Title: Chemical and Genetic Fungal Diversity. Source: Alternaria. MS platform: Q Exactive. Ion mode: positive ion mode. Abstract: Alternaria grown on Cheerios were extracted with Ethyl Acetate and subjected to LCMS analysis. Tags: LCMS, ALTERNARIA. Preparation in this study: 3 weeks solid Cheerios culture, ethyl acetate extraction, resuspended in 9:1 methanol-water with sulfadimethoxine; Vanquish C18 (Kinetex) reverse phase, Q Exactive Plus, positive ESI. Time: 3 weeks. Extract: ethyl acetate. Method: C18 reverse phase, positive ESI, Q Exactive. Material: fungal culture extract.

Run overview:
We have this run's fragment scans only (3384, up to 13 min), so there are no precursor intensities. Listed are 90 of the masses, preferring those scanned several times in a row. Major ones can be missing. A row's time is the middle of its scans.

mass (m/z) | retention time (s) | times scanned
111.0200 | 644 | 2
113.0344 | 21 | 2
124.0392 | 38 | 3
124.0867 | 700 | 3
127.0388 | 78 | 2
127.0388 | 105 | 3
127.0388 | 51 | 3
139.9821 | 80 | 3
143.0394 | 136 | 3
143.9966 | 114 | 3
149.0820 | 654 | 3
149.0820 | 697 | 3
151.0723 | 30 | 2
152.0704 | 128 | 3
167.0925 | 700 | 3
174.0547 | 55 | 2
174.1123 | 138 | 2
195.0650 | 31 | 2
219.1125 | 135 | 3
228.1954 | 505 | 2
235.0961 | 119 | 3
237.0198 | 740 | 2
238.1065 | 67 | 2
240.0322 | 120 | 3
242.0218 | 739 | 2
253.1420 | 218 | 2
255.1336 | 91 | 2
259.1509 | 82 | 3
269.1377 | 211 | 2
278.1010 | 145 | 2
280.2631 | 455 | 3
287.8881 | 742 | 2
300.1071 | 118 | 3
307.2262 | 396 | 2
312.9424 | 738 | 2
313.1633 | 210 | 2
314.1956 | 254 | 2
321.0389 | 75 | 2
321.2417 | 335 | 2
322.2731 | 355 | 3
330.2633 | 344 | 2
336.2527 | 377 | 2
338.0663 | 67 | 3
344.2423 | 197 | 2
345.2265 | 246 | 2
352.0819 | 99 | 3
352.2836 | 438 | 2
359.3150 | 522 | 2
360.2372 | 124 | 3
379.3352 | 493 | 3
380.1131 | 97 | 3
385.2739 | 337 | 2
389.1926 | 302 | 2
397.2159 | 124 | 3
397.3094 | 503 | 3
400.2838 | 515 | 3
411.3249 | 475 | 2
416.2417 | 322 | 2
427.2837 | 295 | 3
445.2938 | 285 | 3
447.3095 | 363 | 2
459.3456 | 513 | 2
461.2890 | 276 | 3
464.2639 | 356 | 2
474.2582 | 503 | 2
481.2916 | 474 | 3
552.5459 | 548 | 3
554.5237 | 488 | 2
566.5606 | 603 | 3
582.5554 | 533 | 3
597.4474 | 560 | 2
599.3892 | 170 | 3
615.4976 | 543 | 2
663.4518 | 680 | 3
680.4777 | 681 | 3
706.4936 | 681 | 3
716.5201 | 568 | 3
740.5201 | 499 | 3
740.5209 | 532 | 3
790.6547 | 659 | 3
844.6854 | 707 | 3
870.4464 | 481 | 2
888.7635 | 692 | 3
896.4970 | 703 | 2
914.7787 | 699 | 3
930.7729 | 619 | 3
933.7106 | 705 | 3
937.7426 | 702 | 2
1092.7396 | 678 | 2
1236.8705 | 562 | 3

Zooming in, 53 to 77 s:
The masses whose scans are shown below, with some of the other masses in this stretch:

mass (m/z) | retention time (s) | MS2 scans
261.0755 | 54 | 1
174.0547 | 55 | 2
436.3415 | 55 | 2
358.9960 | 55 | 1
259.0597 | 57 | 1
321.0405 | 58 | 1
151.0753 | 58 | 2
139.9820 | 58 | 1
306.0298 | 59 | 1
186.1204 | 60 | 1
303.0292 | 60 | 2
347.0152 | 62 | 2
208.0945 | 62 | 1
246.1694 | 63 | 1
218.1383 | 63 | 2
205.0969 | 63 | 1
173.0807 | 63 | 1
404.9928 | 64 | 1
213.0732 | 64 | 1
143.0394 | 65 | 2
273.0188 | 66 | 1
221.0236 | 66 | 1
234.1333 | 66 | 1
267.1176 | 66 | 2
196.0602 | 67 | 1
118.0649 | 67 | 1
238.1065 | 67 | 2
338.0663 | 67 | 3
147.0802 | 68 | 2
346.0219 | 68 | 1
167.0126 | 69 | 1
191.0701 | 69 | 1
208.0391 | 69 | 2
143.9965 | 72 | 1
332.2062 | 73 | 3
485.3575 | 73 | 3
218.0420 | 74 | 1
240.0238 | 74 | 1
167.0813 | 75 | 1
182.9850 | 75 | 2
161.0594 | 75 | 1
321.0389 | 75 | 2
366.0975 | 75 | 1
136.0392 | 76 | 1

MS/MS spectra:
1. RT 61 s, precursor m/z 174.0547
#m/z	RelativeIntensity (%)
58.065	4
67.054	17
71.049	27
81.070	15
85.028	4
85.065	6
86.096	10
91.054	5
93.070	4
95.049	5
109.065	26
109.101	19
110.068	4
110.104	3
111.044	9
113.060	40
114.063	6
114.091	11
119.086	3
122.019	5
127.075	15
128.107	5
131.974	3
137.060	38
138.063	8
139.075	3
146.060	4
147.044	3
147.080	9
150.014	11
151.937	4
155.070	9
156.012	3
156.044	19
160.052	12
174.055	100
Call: Ion formula C10H8NO2+; adduct and structure open. This scan alone may not settle the call. Some main peaks are unassigned, so the spectrum may be mixed.

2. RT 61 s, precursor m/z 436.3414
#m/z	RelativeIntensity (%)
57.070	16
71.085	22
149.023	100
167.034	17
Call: Ion C26H46NO4+, likely [M+NH4]+ of C26H42O4; structure open. Class: Benzene and substituted derivatives.
Ranked candidates for C26H42O4 [M+NH4]+:
- Dinonyl phthalate, CCCCCCCCCOC(=O)c1ccccc1C(=O)OCCCCCCCCC (11%)
- Octyl decyl phthalate, CCCCCCCCCCOC(=O)c1ccccc1C(=O)OCCCCCCCC (5%)
- 1-O-heptyl 2-O-undecyl benzene-1,2-dicarboxylate, CCCCCCCCCCCOC(=O)c1ccccc1C(=O)OCCCCCCC (4%)
- bis(2-ethylheptyl) benzene-1,2-dicarboxylate, CCCCCC(CC)COC(=O)c1ccccc1C(=O)OCC(CC)CCCCC (3%)
- not listed (77%)
Assigned peaks:
- 57.070: C4H9+
- 71.085: C5H11+
- 149.023: C8H5O3+
- 167.034: C8H7O4+

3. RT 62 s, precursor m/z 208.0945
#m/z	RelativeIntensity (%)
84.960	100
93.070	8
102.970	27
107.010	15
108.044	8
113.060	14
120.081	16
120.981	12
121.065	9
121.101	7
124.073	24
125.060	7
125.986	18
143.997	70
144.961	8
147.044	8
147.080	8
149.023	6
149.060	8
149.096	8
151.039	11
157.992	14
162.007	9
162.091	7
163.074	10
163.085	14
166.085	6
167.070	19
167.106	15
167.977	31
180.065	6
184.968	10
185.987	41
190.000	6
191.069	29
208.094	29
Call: Tentative composition C9H15NNaO3+. This ion alone may not settle the call. Some main peaks are unassigned, so the spectrum may be mixed.

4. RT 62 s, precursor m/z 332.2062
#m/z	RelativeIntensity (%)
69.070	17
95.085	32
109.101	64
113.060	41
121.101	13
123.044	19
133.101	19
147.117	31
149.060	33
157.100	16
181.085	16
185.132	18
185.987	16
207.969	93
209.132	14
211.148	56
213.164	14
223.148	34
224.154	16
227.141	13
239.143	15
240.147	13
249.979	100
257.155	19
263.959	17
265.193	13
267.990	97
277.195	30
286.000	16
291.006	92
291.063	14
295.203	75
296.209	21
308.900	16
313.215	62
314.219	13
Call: Ion formula C16H30NO6+; adduct and structure open. This scan alone may not settle the call. Some main peaks are unassigned, so the spectrum may be mixed.

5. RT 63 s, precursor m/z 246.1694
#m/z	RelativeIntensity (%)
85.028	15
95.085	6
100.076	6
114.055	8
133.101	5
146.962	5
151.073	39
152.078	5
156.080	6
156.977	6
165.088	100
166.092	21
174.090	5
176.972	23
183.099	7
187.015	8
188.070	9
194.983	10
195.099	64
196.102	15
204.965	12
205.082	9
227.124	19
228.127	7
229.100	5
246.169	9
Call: Tentative composition C12H24NO4+. This scan alone may not settle the call. Some main peaks are unassigned, so the spectrum may be mixed.

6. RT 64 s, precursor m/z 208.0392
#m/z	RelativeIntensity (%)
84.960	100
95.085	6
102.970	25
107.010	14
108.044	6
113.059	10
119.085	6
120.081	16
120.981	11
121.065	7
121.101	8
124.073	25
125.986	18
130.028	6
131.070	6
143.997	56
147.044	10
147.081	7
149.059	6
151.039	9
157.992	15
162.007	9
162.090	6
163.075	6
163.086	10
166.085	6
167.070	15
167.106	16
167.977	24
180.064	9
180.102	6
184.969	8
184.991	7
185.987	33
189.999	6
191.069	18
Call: By mass alone: 131.070 C6H11O3+. Formula: undetermined. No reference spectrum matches.

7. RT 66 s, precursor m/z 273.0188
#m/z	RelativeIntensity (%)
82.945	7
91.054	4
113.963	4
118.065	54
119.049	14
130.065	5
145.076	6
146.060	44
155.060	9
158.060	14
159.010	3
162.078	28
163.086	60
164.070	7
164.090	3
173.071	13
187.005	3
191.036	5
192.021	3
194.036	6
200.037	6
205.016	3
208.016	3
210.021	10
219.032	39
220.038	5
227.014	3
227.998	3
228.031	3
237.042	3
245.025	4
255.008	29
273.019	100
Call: Ion formula C11H11Cl2N2O2+; adduct and structure open.
Assigned peaks:
- 82.945: CHCl2+ loss of C10H10N2O2
- 91.054: C7H7+ loss of C4H4Cl2N2O2
- 118.065: C8H8N+ loss of C3H3Cl2NO2
- 119.049: C8H7O+ loss of C3H4Cl2N2O
- 130.065: C9H8N+ loss of C2H3Cl2NO2
- 145.076: C9H9N2+ loss of C2H2Cl2O2
- 146.060: C9H8NO+ loss of C2H3Cl2NO
- 155.060: C10H7N2+
- 158.060: C10H8NO+ loss of CH3Cl2NO
- 162.078: C9H10N2O+•
- 163.086: C9H11N2O+ loss of C2Cl2O
- 164.070: C9H10NO2+ loss of C2HCl2N
- 173.071: C10H9N2O+ loss of CH2Cl2O
- 191.036: C10H8ClN2+ loss of CH3ClO2
- 192.021: C10H7ClNO+ loss of CH4ClNO
- 194.036: C10H9ClNO+ loss of CH2ClNO
- 205.016: C10H6ClN2O+
- 208.016: C10H7ClNO2+ loss of CH4ClN
- 219.032: C11H8ClN2O+
- 227.014: C10H9Cl2N2+ loss of CH2O2
- 227.998: C10H8Cl2NO+ loss of CH3NO
- 237.042: C11H10ClN2O2+ loss of HCl
- 245.025: C10H11Cl2N2O+ loss of CO
- 255.008: C11H9Cl2N2O+ loss of H2O
- 273.019: C11H11Cl2N2O2+ precursor

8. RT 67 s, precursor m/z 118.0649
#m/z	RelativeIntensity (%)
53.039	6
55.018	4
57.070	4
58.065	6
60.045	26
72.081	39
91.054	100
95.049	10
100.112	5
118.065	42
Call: Tentative composition C8H8N+. Class: Benzene and substituted derivatives.
Assigned peaks:
- 53.039: C4H5+ loss of C4H3N
- 91.054: C7H7+ loss of HCN
- 118.065: C8H8N+ precursor

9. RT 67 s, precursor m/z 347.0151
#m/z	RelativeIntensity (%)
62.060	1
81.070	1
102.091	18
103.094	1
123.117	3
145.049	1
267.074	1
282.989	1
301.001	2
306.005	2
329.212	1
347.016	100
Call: By mass alone: 145.049 C6H9O4+, 123.117 C9H15+, 102.091 C5H12NO+, 81.070 C6H9+. Candidate ion formulas, none certain: C13H17BrClN2O2+, score 0.15. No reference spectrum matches.

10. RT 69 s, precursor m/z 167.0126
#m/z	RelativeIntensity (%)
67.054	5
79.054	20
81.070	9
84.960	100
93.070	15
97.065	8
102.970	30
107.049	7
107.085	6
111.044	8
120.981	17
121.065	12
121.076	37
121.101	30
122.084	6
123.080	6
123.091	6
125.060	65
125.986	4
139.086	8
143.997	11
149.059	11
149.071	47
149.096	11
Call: Likely inorganic or metal-containing ion. This scan alone may not settle the call.

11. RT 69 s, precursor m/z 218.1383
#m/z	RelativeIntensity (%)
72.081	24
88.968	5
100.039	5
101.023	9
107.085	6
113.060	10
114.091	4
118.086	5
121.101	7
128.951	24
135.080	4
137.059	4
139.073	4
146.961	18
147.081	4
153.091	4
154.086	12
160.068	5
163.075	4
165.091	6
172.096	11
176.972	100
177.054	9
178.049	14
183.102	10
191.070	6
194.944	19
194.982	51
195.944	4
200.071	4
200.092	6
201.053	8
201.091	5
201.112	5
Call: Ion formula C10H20NO4+; adduct and structure open. Some main peaks are unassigned, so the spectrum may be mixed.

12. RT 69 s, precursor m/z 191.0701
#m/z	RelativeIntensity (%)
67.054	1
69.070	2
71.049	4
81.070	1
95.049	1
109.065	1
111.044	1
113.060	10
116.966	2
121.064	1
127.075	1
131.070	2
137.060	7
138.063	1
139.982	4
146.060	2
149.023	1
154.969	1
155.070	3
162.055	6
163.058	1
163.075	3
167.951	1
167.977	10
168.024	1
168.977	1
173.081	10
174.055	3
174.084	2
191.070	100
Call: Tentative composition C11H11O3+. This scan alone may not settle the call.

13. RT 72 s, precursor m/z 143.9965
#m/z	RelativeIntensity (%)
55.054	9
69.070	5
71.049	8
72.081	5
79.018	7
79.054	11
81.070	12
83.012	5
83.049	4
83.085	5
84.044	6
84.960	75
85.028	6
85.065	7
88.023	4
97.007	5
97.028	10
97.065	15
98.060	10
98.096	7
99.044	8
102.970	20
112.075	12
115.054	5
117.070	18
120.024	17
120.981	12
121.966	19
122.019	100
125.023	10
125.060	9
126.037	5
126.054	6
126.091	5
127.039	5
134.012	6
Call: By mass alone: 97.028 C5H5O2+, 83.012 C4H3O2+, 79.018 C5H3O+. Formula: undetermined. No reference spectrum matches.

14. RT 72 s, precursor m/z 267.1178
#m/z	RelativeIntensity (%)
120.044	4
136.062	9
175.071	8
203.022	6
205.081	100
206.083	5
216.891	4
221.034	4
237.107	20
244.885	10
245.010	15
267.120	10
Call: Tentative composition C8H16N6NaO3+. This scan alone may not settle the call.
Ranked candidates for C8H16N6O3 [M+Na]+:
- COCN(COC)c1nc(N)nc(NCO)n1 (29%)
- COCNc1nc(NCO)nc(NCOC)n1 (6%)
- COCNc1nc(N)nc(N(CO)COC)n1 (3%)
- not listed (62%)
Assigned peaks:
- 136.062: C5H6N5+
- 205.081: C6H10N6NaO+ loss of C2H6O2
- 237.107: C7H14N6NaO2+ loss of CH2O
- 267.120: C8H16N6NaO3+ precursor

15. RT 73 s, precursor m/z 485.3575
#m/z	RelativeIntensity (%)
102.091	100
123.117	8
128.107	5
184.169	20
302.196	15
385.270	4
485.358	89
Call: Likely CC1(C)CC(OC(=O)CCC(=O)OC2CC(C)(C)N(CCO)C(C)(C)C2)CC(C)(C)N1CCO (C26H48N2O6, [M+H]+). Class: Piperidines.
Ranked candidates for C26H48N2O6 [M+H]+:
- CC1(C)CC(OC(=O)CCC(=O)OC2CC(C)(C)N(CCO)C(C)(C)C2)CC(C)(C)N1CCO (72%)
- CCON1C(C)(C)CC(OC(=O)CCC(=O)OC2CC(C)(C)N(OCC)C(C)(C)C2)CC1(C)C (4%)
- not listed (24%)
Assigned peaks:
- 102.091: C5H12NO+
- 123.117: C9H15+
- 128.107: C7H14NO+
- 184.169: C11H22NO+ (piece *C1CC(C)(C)N(CCO)C(C)(C)C1)
- 302.196: C15H28NO5+ (piece *OC(=O)CCC(=O)OC1CC(C)(C)N(CCO)C(C)(C)C1)
- 385.270: C20H37N2O5+ loss of C6H12O
- 485.358: C26H49N2O6+ precursor

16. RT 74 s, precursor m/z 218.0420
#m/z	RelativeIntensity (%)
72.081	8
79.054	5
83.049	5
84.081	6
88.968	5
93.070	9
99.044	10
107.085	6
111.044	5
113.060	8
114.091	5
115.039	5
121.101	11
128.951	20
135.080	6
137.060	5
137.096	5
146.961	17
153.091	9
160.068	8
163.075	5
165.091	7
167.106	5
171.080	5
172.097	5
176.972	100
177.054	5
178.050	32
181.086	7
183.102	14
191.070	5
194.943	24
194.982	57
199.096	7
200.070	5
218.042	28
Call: Ion C9H9NNaO4+, likely [M+Na]+ of C9H9NO4; structure open. Some main peaks are unassigned, so the spectrum may be mixed.

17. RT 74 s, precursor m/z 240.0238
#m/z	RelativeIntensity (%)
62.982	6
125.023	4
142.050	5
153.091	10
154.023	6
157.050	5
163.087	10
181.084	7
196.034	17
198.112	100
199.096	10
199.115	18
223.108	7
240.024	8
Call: Appears at about the same time as scan 16, and together they fit one molecule, C9H9NO4, as [M+Na]+ there and [M+2Na-H]+ here. Without that clue: Neutral losses: CO2 to 196.034. Formula: undetermined. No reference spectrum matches.

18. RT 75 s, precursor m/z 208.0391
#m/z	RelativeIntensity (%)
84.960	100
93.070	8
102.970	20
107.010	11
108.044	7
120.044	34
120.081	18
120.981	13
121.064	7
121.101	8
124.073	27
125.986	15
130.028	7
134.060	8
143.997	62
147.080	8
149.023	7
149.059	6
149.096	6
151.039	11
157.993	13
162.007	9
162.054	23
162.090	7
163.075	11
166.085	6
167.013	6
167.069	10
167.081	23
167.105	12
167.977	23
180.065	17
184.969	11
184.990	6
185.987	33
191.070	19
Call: Likely inorganic or metal-containing ion. This scan alone may not settle the call.

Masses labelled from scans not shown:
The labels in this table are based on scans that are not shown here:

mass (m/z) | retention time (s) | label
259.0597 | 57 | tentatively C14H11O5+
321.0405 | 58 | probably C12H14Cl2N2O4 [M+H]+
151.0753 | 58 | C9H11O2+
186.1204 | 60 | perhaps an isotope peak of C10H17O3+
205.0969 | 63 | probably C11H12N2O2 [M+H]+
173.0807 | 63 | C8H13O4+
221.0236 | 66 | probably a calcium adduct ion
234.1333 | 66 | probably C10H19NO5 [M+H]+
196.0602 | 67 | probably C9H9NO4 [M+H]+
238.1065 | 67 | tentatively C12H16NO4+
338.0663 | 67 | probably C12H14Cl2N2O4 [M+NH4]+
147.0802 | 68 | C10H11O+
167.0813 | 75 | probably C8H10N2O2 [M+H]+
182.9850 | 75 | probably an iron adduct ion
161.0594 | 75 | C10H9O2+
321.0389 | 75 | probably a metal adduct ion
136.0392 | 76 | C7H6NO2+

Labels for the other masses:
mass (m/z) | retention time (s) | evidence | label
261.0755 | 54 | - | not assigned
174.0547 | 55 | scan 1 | probably C10H8NO2+ (the spectrum may be mixed)
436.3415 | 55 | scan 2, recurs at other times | probably C26H42O4 [M+NH4]+ (perhaps background, or a peak's tail)
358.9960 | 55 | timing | probably [M+K]+ of the molecule that gives 321.0405 (C12H14Cl2N2O4)
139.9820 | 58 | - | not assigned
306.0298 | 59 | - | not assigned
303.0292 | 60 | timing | probably [M+H-H2O]+ of the molecule that gives 321.0405 (C12H14Cl2N2O4)
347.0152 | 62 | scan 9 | not assigned
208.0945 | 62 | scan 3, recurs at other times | tentatively C9H15NNaO3+ (the spectrum may be mixed) (perhaps background, or a peak's tail)
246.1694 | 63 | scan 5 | tentatively C12H24NO4+ (the spectrum may be mixed)
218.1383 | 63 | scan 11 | probably C10H20NO4+ (the spectrum may be mixed)
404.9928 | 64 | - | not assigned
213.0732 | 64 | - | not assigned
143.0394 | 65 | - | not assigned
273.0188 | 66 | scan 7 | C11H11Cl2N2O2+
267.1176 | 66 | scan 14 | tentatively C8H16N6NaO3+
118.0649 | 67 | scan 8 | tentatively C8H8N+
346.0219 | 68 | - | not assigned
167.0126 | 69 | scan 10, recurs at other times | probably an inorganic or metal-containing ion (perhaps background, or a peak's tail)
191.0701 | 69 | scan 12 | tentatively C11H11O3+
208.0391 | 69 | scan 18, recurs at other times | probably an inorganic or metal-containing ion (perhaps background, or a peak's tail)
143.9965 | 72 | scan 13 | not assigned
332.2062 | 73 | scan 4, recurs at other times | probably C16H30NO6+ (the spectrum may be mixed) (perhaps background, or a peak's tail)
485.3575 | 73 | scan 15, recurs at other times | likely CC1(C)CC(OC(=O)CCC(=O)OC2CC(C)(C)N(CCO)C(C)(C)C2)CC(C)(C)N1CCO, C26H48N2O6 [M+H]+, usually a lab contaminant (perhaps background, or a peak's tail)
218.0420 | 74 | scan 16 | probably C9H9NO4 [M+Na]+ (the spectrum may be mixed)
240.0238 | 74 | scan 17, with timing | probably [M+2Na-H]+ of the molecule that gives 218.0420 (C9H9NO4)
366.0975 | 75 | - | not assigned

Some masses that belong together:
- At 58 s, 3 masses probably come from one molecule, C12H14Cl2N2O4: 321.0405 [M+H]+, 358.9960 [M+K]+ and 303.0292 [M+H-H2O]+.
- At 74 s, 2 masses probably come from one molecule, C9H9NO4: 218.0420 [M+Na]+ and 240.0238 [M+2Na-H]+.